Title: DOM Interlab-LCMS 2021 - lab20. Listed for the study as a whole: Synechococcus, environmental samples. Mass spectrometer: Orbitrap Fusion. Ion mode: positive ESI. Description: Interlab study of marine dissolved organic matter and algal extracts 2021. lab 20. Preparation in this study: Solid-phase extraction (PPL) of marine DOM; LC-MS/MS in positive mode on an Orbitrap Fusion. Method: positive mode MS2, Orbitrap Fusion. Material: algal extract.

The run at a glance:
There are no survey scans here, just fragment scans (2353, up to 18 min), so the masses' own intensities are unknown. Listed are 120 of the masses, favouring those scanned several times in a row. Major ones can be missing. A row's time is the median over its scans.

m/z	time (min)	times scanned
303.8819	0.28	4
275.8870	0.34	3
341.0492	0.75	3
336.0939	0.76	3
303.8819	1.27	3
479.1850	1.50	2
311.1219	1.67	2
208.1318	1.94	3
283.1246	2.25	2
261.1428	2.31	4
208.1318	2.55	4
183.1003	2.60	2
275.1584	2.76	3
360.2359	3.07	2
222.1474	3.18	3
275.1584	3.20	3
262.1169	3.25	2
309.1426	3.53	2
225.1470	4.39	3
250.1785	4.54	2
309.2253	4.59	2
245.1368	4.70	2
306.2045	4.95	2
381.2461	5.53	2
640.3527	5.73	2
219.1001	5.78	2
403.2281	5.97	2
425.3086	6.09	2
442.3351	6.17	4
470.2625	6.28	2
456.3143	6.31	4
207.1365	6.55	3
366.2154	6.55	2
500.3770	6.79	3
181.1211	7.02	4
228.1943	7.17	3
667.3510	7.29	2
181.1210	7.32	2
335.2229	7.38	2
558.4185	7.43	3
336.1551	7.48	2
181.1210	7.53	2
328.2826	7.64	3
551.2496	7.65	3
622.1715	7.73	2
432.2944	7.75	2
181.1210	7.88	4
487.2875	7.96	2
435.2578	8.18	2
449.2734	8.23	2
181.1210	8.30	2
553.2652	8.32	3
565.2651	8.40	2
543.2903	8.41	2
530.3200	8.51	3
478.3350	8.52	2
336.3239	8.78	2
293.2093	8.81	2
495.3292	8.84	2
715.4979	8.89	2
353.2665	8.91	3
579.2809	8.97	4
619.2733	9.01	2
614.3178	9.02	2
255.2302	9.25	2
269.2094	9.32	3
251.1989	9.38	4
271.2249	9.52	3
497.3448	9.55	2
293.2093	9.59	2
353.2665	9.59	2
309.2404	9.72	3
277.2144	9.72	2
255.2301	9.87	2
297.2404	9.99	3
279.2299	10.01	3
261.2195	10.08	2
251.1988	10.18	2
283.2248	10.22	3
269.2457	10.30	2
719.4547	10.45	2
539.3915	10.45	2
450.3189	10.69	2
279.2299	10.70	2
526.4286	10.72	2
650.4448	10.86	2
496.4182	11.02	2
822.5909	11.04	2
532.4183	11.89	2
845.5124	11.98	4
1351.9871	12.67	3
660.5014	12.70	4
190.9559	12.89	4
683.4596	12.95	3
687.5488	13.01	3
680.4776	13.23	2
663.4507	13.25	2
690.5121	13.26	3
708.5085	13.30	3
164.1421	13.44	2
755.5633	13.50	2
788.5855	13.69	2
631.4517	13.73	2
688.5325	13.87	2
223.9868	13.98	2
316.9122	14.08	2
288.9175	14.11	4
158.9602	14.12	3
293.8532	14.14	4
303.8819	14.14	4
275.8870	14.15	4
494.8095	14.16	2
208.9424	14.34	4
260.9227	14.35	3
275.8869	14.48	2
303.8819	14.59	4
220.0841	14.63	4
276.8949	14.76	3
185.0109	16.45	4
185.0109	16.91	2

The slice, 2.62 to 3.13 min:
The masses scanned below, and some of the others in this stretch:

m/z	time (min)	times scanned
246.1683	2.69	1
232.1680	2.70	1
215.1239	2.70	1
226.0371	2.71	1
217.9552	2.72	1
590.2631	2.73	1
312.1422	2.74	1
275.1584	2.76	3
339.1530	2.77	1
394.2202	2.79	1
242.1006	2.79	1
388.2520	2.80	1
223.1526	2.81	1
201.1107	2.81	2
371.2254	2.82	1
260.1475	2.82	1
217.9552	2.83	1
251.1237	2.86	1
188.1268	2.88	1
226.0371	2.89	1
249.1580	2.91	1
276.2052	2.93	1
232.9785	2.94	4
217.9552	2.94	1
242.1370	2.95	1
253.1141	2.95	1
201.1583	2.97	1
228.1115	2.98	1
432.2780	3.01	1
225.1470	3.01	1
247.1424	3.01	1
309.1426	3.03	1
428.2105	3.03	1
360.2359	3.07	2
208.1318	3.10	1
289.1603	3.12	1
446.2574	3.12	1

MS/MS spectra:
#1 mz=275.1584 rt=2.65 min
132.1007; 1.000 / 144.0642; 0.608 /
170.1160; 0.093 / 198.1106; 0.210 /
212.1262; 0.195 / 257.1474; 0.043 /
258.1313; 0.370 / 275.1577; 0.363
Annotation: Ion C12H23N2O5+, likely [M+H]+ of C12H22N2O5; structure open. Confidence 1.00.
Peak formulas, by exact mass: 275.1577: C12H23N2O5+ (precursor) | 258.1313: C12H20NO5+ loss of NH3 | 257.1474: C12H21N2O4+ loss of H2O | 212.1262: C11H18NO3+ loss of CH5NO2 | 198.1106: C10H16NO3+ loss of C2H7NO2 | 170.1160: C9H16NO2+ | 144.0642: C6H10NO3+ | 132.1007: C6H14NO2+

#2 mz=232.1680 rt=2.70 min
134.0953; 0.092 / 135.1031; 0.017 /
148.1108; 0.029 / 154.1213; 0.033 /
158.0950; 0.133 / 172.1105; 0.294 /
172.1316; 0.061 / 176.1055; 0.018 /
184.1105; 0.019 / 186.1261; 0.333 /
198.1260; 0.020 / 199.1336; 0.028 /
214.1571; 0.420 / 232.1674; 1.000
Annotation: Ion C15H22NO+, likely [M+H]+ of C15H21NO; structure open. Confidence 0.90.
Peak formulas, by exact mass: 232.1674: C15H22NO+ (precursor) | 214.1571: C15H20N+ loss of H2O | 198.1260: C14H16N+ | 186.1261: C13H16N+ loss of C2H6O | 184.1105: C13H14N+ | 176.1055: C11H14NO+ loss of C4H8 | 172.1105: C12H14N+ loss of C3H8O | 158.0950: C11H12N+ loss of C4H10O | 154.1213: C9H16NO+ loss of C6H6 | 148.1108: C10H14N+ loss of C5H8O | 134.0953: C9H12N+ loss of C6H10O

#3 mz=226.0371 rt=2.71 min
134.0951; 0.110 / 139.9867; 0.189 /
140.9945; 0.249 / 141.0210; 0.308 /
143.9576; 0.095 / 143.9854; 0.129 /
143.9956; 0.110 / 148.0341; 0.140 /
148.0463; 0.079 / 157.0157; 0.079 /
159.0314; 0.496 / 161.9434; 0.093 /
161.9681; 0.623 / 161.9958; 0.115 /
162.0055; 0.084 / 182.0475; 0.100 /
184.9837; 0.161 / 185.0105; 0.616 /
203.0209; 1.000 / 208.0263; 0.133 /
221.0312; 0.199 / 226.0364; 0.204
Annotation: Probably not a sample metabolite as such: calcium adduct ion, CaC8H12NO4+. Confidence 0.88.

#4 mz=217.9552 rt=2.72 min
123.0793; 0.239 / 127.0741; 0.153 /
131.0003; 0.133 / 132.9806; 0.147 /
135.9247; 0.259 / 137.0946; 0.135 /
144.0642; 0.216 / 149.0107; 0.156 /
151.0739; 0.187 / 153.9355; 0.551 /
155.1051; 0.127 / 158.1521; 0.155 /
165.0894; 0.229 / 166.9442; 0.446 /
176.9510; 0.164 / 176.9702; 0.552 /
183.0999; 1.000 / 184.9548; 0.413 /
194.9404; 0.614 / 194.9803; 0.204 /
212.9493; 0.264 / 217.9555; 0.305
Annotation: Reads as inorganic or metal-containing ion. This scan alone may not settle the call. Confidence 0.78.

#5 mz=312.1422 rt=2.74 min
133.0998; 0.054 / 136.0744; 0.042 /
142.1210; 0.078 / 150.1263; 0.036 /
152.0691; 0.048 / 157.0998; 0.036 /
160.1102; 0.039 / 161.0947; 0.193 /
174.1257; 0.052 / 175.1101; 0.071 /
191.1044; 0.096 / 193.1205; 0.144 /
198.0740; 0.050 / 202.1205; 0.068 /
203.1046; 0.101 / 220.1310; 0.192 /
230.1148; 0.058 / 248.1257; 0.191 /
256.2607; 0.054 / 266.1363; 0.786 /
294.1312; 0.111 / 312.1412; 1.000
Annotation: Formula C15H21NO6, ion [M+H]+. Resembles 3-Pyrrolidineacetic acid, 2-carboxy-4-[(1Z,3E,5R)-5-carboxy-1-methyl-1,3-hexadien-1-yl]-, (2S,3S,4S)- (CC(=CC=CC(C)C(=O)O)C1CNC(C(=O)O)C1CC(=O)O) but not peak for peak; possibly an isomer.
Peak formulas, by exact mass: 312.1412: C15H22NO6+ (precursor) | 294.1312: C15H20NO5+ loss of H2O | 266.1363: C14H20NO4+ loss of CH2O2 | 248.1257: C14H18NO3+ loss of CH2O2 + H2O | 230.1148: C14H16NO2+ | 220.1310: C13H18NO2+ loss of C2H4O4 | 203.1046: C13H15O2+ | 202.1205: C13H16NO+ | 198.0740: C9H12NO4+ | 193.1205: C12H17O2+ | 191.1044: C12H15O2+ | 175.1101: C12H15O+ | 161.0947: C11H13O+ | 152.0691: C8H10NO2+

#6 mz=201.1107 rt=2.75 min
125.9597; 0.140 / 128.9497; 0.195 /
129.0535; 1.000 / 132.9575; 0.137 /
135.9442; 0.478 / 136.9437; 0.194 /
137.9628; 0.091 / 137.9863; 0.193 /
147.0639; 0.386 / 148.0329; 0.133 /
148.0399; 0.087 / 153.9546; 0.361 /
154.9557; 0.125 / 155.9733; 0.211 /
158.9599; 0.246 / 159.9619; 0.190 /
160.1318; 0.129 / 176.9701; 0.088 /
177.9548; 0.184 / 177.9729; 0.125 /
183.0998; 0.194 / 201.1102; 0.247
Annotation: Ion C10H17O4+, likely [M+H]+ of C10H16O4; structure open. Some main peaks are unassigned, so the spectrum may be mixed.

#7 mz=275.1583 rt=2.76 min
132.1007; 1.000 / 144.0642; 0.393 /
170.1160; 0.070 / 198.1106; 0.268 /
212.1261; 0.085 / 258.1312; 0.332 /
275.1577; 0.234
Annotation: Ion C12H23N2O5+, likely [M+H]+ of C12H22N2O5; structure open. Confidence 1.00.
Peak formulas, by exact mass: 275.1577: C12H23N2O5+ (precursor) | 258.1312: C12H20NO5+ loss of NH3 | 212.1261: C11H18NO3+ loss of CH5NO2 | 198.1106: C10H16NO3+ loss of C2H7NO2 | 170.1160: C9H16NO2+ | 144.0642: C6H10NO3+ | 132.1007: C6H14NO2+

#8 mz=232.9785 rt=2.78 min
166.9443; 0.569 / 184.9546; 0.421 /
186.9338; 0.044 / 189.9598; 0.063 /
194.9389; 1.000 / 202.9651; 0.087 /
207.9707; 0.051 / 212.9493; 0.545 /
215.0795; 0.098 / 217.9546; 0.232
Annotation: Reads as inorganic or metal-containing ion. Confidence 0.80.

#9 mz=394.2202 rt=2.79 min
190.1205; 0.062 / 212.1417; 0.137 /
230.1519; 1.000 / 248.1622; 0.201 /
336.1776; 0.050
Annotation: The ion is C21H32NO6+. Confidence 0.96.
Peak formulas, by exact mass: 336.1776: C18H26NO5+ loss of C3H6O | 248.1622: C15H22NO2+ | 230.1519: C15H20NO+ | 212.1417: C15H18N+ | 190.1205: C12H16NO+

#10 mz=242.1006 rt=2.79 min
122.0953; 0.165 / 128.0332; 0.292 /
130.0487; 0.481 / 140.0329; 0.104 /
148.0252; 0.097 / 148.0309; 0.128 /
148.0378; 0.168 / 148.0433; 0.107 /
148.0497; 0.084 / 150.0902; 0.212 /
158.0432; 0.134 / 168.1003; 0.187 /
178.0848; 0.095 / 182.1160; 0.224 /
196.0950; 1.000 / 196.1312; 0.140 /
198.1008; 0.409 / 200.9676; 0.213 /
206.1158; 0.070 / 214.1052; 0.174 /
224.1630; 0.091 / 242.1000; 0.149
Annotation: The ion is C11H16NO5+. Confidence 0.98. Class: Carboxylic acids and derivatives.
Peak formulas, by exact mass: 242.1000: C11H16NO5+ (precursor) | 214.1052: C10H16NO4+ loss of CO | 196.0950: C10H14NO3+ loss of CH2O2 | 178.0848: C10H12NO2+ loss of CH2O2 + H2O | 168.1003: C9H14NO2+ loss of C2H2O3 | 158.0432: C6H8NO4+ loss of C5H8O | 150.0902: C9H12NO+ loss of C2H4O4 | 140.0329: C6H6NO3+ | 130.0487: C5H8NO3+ | 128.0332: C5H6NO3+ | 122.0953: C8H12N+

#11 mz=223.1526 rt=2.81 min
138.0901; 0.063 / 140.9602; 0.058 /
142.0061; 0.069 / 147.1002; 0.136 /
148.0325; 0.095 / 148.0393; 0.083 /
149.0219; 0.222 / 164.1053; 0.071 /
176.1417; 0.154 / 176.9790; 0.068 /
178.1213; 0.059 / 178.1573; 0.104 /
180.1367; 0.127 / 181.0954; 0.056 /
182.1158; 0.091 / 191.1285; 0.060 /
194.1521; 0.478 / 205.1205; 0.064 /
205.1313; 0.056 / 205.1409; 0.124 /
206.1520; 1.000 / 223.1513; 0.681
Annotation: Neutral losses: H2O to 205.1409. Low-mass fragments fit 164.1053 C10H14NO+, 147.1002 C7H15O3+, 138.0901 C8H12NO+. Formula: undetermined. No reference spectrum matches.

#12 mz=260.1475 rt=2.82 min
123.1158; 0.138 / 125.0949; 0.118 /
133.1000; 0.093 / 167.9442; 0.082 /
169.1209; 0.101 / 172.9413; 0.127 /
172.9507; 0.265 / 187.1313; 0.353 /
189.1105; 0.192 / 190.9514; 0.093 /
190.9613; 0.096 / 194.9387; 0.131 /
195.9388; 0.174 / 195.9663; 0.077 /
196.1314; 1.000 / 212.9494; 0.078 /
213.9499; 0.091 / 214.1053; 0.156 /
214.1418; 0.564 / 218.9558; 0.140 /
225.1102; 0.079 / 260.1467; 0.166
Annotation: Ion C12H22NO5+, likely [M+H]+ of C12H21NO5; structure open. Confidence 0.97.
Peak formulas, by exact mass: 260.1467: C12H22NO5+ (precursor) | 225.1102: C12H17O4+ loss of H2O + NH3 | 214.1418: C11H20NO3+ loss of CH2O2 | 214.1053: C10H16NO4+ loss of C2H6O | 196.1314: C11H18NO2+ loss of CH2O2 + H2O | 189.1105: C9H17O4+ loss of C3H5NO | 187.1313: C10H19O3+ loss of C2H3NO2 | 169.1209: C10H17O2+ loss of C2H5NO3 | 133.1000: C10H13+ | 125.0949: C8H13O+ | 123.1158: C9H15+

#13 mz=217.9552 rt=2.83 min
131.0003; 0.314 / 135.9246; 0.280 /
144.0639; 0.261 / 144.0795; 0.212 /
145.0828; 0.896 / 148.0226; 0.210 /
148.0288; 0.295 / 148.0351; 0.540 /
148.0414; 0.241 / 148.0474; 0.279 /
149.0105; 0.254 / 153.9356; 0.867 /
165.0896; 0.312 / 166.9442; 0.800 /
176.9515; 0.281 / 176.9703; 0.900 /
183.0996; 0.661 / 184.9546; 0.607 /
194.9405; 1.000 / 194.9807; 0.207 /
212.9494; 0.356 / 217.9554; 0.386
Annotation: Reads as inorganic or metal-containing ion. Confidence 0.80.

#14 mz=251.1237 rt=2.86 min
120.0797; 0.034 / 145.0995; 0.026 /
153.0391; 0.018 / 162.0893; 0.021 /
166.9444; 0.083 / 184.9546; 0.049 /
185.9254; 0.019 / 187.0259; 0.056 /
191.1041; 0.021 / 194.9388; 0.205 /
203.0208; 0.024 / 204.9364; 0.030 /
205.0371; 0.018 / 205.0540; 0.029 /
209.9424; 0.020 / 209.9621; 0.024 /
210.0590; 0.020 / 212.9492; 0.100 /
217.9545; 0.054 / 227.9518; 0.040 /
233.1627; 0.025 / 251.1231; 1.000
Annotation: Low-mass fragments fit 120.0797 C8H10N+. Possible markers: 120.0797 (phenylalanine immonium). Formula: undetermined. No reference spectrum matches.

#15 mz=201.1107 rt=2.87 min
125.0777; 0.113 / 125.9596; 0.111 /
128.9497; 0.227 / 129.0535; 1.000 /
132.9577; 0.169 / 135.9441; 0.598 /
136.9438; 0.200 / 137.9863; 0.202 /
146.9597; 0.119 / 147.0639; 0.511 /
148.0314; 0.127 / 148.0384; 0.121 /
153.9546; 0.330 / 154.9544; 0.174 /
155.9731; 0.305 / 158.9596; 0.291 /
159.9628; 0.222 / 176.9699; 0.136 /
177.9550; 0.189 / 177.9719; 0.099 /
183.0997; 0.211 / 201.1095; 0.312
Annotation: Ion C10H17O4+, likely [M+H]+ of C10H16O4; structure open. Some main peaks are unassigned, so the spectrum may be mixed.

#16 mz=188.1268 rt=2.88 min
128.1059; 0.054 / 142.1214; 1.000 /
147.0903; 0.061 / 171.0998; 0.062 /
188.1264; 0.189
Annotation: Ion C9H18NO3+, likely [M+H]+ of C9H17NO3; structure open. Confidence 0.99.
Peak formulas, by exact mass: 188.1264: C9H18NO3+ (precursor) | 171.0998: C9H15O3+ loss of NH3 | 142.1214: C8H16NO+ loss of CH2O2 | 128.1059: C7H14NO+ loss of C2H4O2

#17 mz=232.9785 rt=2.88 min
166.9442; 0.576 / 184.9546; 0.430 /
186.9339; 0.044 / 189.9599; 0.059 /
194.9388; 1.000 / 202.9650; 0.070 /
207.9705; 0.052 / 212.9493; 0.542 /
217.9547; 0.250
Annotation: Reads as inorganic or metal-containing ion. Confidence 0.80.

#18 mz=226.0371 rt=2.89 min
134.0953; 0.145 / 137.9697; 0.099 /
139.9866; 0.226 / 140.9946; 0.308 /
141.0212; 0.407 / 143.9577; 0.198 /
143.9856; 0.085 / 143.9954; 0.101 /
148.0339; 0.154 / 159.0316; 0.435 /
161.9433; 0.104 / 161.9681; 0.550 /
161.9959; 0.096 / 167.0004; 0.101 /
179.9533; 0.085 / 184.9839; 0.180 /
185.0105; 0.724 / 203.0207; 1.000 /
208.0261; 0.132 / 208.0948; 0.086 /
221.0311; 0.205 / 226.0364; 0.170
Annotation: Probably not a sample metabolite as such: calcium adduct ion, CaC8H12NO4+. Confidence 0.88.

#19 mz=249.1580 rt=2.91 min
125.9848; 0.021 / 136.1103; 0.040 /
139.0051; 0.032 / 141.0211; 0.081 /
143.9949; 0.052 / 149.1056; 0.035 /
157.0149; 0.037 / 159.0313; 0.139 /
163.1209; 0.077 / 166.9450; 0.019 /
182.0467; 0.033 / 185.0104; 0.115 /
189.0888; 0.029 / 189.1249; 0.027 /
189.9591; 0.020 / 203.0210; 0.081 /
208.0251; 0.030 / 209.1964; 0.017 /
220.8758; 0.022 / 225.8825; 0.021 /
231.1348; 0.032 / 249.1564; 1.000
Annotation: Best ion formula, uncertain: C14H21N2O2+. This ion alone may not settle the call.

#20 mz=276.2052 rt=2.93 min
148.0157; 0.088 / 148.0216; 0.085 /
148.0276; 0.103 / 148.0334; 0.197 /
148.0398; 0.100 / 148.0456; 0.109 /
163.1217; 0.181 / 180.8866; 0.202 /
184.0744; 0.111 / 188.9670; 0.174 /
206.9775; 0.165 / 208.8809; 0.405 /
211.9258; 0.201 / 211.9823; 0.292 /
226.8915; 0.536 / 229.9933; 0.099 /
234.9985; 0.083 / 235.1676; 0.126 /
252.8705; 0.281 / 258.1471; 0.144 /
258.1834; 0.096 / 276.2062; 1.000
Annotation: Low-mass fragments fit 163.1217 C10H15N2+. Formula: undetermined. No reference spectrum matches.

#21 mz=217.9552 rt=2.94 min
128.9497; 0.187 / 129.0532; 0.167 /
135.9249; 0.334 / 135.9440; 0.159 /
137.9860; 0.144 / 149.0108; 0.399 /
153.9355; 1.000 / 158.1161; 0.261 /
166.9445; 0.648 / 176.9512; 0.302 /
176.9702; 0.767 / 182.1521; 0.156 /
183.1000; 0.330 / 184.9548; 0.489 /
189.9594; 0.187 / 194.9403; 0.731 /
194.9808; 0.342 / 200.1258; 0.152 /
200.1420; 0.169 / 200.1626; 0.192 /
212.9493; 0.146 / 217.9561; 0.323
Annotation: Reads as inorganic or metal-containing ion. Confidence 0.80.

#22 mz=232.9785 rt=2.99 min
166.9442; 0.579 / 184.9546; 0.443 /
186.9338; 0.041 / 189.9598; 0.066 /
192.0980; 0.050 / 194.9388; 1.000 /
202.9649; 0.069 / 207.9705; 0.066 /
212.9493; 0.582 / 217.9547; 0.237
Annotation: Reads as inorganic or metal-containing ion. Confidence 0.80.

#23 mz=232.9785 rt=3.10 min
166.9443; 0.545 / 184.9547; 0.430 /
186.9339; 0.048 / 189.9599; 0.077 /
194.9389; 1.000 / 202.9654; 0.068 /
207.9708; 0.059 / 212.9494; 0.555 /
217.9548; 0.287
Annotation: Reads as inorganic or metal-containing ion. Confidence 0.80.

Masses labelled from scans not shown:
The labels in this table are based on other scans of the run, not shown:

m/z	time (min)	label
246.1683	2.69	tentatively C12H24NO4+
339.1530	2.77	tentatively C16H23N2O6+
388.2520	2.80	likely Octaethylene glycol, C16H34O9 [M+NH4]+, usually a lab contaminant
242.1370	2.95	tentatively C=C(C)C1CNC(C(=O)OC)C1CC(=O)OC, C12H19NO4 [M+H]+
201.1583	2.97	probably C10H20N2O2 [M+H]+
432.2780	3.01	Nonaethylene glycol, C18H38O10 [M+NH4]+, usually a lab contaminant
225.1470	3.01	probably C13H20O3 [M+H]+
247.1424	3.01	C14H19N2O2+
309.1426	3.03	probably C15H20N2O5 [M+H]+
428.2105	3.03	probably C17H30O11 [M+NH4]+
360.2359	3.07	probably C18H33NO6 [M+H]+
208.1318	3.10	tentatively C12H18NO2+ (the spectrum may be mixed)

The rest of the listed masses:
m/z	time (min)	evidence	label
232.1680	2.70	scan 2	probably C15H21NO [M+H]+
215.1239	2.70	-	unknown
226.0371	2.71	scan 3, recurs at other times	probably a calcium adduct ion (perhaps background, or a peak's tail)
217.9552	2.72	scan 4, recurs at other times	probably an inorganic or metal-containing ion (perhaps background, or a peak's tail)
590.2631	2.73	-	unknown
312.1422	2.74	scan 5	tentatively 3-Pyrrolidineacetic acid, 2-carboxy-4-[(1Z,3E,5R)-5-carboxy-1-methyl-1,3-hexadien-1-yl]-, (2S,3S,4S)- or an isomer, C15H21NO6 [M+H]+
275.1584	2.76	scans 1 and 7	probably C12H22N2O5 [M+H]+
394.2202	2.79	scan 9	C21H32NO6+
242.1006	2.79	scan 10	C11H16NO5+
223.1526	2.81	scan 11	unknown
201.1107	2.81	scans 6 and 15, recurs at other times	probably C10H16O4 [M+H]+ (the spectrum may be mixed) (perhaps background, or a peak's tail)
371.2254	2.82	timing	probably [M+H]+ of the molecule that gives 388.2520 (likely Octaethylene glycol), usually a lab contaminant
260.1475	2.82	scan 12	probably C12H21NO5 [M+H]+
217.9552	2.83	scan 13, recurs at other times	probably an inorganic or metal-containing ion (perhaps background, or a peak's tail)
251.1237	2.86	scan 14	unknown
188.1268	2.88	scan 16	probably C9H17NO3 [M+H]+
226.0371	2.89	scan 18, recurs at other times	probably a calcium adduct ion (perhaps background, or a peak's tail)
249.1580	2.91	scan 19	tentatively C14H21N2O2+
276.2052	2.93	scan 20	unknown
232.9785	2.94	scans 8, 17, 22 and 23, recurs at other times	probably an inorganic or metal-containing ion (perhaps background, or a peak's tail)
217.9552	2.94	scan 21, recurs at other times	probably an inorganic or metal-containing ion (perhaps background, or a peak's tail)
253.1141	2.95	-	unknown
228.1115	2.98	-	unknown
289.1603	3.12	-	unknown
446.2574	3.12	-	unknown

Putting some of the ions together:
- At 2.80 min, 2 masses probably come from one molecule, likely Octaethylene glycol (C16H34O9), usually a lab contaminant: 388.2520 [M+NH4]+ and 371.2254 [M+H]+.